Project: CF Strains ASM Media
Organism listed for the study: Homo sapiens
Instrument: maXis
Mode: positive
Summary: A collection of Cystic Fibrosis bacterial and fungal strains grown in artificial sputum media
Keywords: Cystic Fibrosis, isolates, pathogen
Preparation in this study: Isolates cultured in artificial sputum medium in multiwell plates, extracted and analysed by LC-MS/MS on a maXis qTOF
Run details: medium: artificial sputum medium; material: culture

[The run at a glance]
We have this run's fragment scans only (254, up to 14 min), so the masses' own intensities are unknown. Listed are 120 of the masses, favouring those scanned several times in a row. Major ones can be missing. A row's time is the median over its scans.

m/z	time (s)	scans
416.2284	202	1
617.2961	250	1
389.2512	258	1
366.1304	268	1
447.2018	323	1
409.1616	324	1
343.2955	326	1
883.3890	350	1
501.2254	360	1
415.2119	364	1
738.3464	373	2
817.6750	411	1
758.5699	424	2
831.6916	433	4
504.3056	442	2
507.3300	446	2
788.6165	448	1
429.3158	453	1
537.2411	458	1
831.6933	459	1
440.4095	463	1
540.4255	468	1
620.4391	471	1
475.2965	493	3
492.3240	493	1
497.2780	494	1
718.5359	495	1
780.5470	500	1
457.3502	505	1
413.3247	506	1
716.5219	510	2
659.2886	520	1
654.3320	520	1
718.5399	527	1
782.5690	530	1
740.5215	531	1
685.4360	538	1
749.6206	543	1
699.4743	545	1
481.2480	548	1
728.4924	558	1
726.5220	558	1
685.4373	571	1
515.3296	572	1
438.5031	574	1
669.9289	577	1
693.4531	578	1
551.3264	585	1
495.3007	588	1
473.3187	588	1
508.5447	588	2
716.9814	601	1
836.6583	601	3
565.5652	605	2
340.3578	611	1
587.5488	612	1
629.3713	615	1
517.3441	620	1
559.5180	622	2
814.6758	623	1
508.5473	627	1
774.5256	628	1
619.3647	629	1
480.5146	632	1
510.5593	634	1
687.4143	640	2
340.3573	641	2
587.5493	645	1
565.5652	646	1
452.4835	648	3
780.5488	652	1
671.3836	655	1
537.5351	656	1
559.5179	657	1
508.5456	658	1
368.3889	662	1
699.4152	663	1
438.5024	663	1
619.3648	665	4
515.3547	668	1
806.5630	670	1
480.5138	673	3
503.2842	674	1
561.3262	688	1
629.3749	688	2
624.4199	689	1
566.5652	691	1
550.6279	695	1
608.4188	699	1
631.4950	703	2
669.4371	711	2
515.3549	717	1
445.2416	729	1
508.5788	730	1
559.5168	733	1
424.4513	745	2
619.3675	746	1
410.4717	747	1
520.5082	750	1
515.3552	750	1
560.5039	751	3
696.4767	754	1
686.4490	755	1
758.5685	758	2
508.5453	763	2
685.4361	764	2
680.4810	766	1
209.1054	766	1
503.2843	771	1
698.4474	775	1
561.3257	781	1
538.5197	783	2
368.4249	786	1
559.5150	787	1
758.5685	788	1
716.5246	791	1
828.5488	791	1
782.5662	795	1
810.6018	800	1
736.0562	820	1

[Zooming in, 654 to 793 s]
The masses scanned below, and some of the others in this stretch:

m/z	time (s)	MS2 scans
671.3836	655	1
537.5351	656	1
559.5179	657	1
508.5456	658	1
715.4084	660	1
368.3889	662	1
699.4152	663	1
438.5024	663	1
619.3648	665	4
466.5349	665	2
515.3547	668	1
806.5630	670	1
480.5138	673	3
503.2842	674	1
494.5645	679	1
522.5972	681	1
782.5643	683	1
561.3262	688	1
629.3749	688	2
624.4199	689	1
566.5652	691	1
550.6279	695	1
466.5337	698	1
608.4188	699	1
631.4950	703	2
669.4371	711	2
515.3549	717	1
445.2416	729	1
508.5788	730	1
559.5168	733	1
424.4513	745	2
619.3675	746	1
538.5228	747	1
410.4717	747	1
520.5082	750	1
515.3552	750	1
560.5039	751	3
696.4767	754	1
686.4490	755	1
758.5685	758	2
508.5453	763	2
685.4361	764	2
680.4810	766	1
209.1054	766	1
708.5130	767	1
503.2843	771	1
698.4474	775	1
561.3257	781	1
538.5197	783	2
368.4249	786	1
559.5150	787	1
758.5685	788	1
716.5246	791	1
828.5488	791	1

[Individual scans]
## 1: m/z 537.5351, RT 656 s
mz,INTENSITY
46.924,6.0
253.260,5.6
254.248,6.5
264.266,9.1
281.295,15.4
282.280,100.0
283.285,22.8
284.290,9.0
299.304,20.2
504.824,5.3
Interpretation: Ion formula probably C34H69N2O2+. Confidence 0.58. Class: Fatty Acyls.
Structure candidates for C34H68N2O2 [M+H]+, most likely first: N-[2-(hexadecanoylamino)ethyl]hexadecanamide, CCCCCCCCCCCCCCCC(=O)NCCNC(=O)CCCCCCCCCCCCCCC 0.38; something else 0.62
Peaks: 299.304: C18H39N2O+; 282.280: C18H36NO+; 281.295: C18H37N2+; 254.248: C16H32NO+

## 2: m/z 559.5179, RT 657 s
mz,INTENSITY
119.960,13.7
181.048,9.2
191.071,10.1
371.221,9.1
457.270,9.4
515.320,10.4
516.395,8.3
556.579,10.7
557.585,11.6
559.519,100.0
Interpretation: Ion formula probably C34H68N2NaO2+. Another ion of the same compound would help confirm this.

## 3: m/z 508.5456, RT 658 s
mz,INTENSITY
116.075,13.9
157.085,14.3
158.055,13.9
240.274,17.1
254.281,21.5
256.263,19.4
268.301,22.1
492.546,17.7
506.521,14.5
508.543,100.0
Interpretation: Ion formula probably C34H70NO+. Much of the strong signal is not assigned to this ion.

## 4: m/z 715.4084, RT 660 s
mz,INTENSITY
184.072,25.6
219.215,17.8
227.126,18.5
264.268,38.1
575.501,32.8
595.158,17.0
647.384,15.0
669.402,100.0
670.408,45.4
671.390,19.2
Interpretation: Neutral losses: CH2O2 to 669.402.

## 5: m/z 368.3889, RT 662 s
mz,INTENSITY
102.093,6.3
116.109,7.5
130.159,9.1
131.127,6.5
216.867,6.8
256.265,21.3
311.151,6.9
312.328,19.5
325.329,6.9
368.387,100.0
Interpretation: Ion formula probably C24H50NO+.

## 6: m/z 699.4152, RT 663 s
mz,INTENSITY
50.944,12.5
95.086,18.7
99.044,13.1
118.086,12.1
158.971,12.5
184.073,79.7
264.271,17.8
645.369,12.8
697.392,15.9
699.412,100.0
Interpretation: Small ions: 118.086 C5H12NO2+, 95.086 C7H11+.

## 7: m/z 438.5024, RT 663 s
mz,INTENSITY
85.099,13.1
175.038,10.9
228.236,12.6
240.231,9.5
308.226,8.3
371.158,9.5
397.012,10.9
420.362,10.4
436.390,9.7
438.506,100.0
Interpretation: Ion formula probably C30H64N+. This scan alone may not settle the call.

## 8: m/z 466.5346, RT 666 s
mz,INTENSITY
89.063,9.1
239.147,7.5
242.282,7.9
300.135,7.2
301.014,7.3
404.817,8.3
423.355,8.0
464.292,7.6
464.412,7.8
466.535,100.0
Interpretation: Ion formula probably C32H68N+.

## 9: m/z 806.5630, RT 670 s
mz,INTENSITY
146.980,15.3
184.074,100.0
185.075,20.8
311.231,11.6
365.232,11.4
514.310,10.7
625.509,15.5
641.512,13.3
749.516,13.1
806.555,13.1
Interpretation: Ion formula probably C46H81NO8P+. Confidence 0.73. Class: Glycerophospholipids. This scan alone may not settle the call.
Peaks: 749.516: C43H74O8P+ (loss of C3H7N); 365.232: C21H33O5+; 184.074: C5H15NO4P+

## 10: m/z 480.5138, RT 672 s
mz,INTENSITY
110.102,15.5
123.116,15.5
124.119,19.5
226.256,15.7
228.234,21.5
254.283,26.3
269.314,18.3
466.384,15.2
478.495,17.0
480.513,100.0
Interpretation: Ion formula probably C32H66NO+.

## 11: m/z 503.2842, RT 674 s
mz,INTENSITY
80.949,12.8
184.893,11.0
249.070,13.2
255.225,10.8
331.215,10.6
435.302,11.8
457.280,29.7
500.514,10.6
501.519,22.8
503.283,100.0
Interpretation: Neutral losses: CH2O2 to 457.280.

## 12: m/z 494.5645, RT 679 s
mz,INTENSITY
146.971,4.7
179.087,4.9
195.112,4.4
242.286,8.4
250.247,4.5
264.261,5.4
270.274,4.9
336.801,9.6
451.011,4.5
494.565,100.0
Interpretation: Ion formula probably C34H72N+. This scan alone may not settle the call.

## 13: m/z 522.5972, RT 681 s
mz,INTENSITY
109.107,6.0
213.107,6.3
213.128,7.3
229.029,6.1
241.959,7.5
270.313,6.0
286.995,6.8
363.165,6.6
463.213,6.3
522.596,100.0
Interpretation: Ion formula probably C36H76N+.

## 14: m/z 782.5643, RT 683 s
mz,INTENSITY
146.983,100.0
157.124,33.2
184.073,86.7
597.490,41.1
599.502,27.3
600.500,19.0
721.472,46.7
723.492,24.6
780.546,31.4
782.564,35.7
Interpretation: A weak lead: PC 34:1, C42H82NO8P, [M+Na]+. The call may need more than this one scan. Confidence 0.52.
Peaks: 782.564: C42H82NNaO8P+ (precursor); 723.492: C39H73NaO8P+ (loss of C3H9N); 600.500: C36H67NNaO4+

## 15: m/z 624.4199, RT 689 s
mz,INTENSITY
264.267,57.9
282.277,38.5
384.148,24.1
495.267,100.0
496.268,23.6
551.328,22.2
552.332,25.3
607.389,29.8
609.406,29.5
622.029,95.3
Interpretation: Unassigned.

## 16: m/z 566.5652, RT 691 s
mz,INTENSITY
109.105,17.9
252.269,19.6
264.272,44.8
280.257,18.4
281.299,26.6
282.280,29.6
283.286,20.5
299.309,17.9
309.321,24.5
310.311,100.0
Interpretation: Unknown.

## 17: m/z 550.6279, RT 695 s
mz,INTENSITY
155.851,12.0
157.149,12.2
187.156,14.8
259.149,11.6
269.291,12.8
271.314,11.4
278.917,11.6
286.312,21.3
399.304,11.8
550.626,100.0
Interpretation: Ion formula probably C38H80N+. Much of the strong signal is not assigned to this ion.

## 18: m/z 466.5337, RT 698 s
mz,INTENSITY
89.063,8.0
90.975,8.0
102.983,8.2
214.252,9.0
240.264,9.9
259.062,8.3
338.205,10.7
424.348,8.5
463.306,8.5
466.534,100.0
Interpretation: Ion formula probably C32H68N+.

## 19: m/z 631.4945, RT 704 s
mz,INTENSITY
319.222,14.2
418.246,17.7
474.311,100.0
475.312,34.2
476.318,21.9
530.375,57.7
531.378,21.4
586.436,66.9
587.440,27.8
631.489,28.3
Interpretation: Ion formula probably C39H67O6+. The call may need more than this one scan. Much of the strong signal is not assigned to this ion.

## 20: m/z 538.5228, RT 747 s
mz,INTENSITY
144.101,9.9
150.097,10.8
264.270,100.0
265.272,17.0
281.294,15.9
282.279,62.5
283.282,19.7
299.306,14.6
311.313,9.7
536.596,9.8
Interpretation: Lipid: Cer 18:1;O2/16:0 (C34H67NO3, [M+H]+).
Peaks: 282.279: C18H36NO+; 264.270: C18H34N+; 144.101: C7H14NO2+

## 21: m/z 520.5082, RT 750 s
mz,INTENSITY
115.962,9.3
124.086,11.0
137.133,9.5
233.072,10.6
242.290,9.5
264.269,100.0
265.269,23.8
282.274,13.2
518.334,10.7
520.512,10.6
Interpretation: Lipid: Cer 18:1;O2/16:0 (C34H67NO3, [M+H-H2O]+).
Peaks: 520.512: C34H66NO2+ (precursor); 264.269: C18H34N+; 137.133: C10H17+

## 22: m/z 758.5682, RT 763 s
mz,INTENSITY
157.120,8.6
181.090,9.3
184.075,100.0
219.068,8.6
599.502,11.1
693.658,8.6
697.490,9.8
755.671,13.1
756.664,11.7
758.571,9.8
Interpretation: phosphatidylcholine; PC 34:2; C42H80NO8P; [M+H]+.
Peaks: 758.571: C42H81NO8P+ (precursor); 599.502: C39H67O4+; 184.075: C12H10NO+

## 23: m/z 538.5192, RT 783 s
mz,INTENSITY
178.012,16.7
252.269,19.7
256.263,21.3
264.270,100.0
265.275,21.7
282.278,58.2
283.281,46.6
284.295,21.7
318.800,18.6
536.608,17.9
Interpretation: ceramide; Cer 18:1;O2/16:0; C34H67NO3; [M+H]+.
Peaks: 284.295: C18H38NO+; 282.278: C18H36NO+; 264.270: C18H34N+; 256.263: C16H34NO+; 252.269: C17H34N+

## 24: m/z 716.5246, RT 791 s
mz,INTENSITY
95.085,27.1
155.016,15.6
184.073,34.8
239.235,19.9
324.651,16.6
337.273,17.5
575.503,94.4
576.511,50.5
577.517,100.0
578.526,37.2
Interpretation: Ion formula C39H75NO8P+; adduct and structure open. Confidence 0.98. Class: Glycerophospholipids.
Peaks: 577.517: C37H69O4+; 576.511: C33H71NO4P+; 575.503: C37H67O4+; 337.273: C21H37O3+; 184.073: C5H15NO4P+; 95.085: C7H11+

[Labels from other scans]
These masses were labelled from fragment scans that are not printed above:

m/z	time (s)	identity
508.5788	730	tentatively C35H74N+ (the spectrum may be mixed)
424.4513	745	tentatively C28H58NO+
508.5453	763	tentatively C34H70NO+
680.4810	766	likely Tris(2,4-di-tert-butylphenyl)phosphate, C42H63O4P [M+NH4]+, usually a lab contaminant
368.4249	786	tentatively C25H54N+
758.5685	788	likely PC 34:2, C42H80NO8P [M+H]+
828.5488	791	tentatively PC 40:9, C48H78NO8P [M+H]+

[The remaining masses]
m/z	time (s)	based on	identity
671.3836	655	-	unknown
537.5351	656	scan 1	tentatively C34H69N2O2+
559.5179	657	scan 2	tentatively C34H68N2NaO2+
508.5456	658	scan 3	tentatively C34H70NO+ (the spectrum may be mixed)
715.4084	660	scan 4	unknown
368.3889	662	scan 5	tentatively C24H50NO+
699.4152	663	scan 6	unknown
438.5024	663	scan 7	tentatively C30H64N+
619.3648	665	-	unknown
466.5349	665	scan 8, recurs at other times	tentatively C32H68N+ (perhaps background, or a peak's tail)
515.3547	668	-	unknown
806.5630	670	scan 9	tentatively C46H81NO8P+
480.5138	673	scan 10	tentatively C32H66NO+
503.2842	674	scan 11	unknown
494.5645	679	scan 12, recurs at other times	tentatively C34H72N+ (perhaps background, or a peak's tail)
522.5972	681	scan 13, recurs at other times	tentatively C36H76N+ (perhaps background, or a peak's tail)
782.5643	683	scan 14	tentatively PC 34:1, C42H82NO8P [M+Na]+
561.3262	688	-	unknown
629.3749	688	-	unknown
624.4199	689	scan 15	unknown
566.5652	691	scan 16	unknown
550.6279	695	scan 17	tentatively C38H80N+ (the spectrum may be mixed)
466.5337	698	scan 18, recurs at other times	tentatively C32H68N+ (perhaps background, or a peak's tail)
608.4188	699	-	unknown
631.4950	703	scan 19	tentatively C39H67O6+ (the spectrum may be mixed)
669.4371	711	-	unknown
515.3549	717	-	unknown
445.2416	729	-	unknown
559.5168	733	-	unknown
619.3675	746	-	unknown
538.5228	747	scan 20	Cer 18:1;O2/16:0, C34H67NO3 [M+H]+
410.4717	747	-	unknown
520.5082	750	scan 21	Cer 18:1;O2/16:0, C34H67NO3 [M+H-H2O]+
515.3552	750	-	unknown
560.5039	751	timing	probably [M+Na]+ of the molecule that gives 538.5228 (Cer 18:1;O2/16:0)
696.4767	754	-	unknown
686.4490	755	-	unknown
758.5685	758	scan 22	PC 34:2, C42H80NO8P [M+H]+
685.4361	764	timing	probably [M+Na]+ of the molecule that gives 680.4810 (likely Tris(2,4-di-tert-butylphenyl)phosphate), usually a lab contaminant
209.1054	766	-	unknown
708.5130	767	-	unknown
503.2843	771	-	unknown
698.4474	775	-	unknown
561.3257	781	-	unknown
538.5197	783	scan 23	Cer 18:1;O2/16:0, C34H67NO3 [M+H]+
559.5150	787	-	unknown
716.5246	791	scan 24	C39H75NO8P+

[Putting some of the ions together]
- At 747 s, 2 masses probably come from one molecule, Cer 18:1;O2/16:0 (C34H67NO3): 538.5228 [M+H]+ and 560.5039 [M+Na]+.
- At 766 s, 2 masses probably come from one molecule, likely Tris(2,4-di-tert-butylphenyl)phosphate (C42H63O4P), usually a lab contaminant: 680.4810 [M+NH4]+ and 685.4361 [M+Na]+.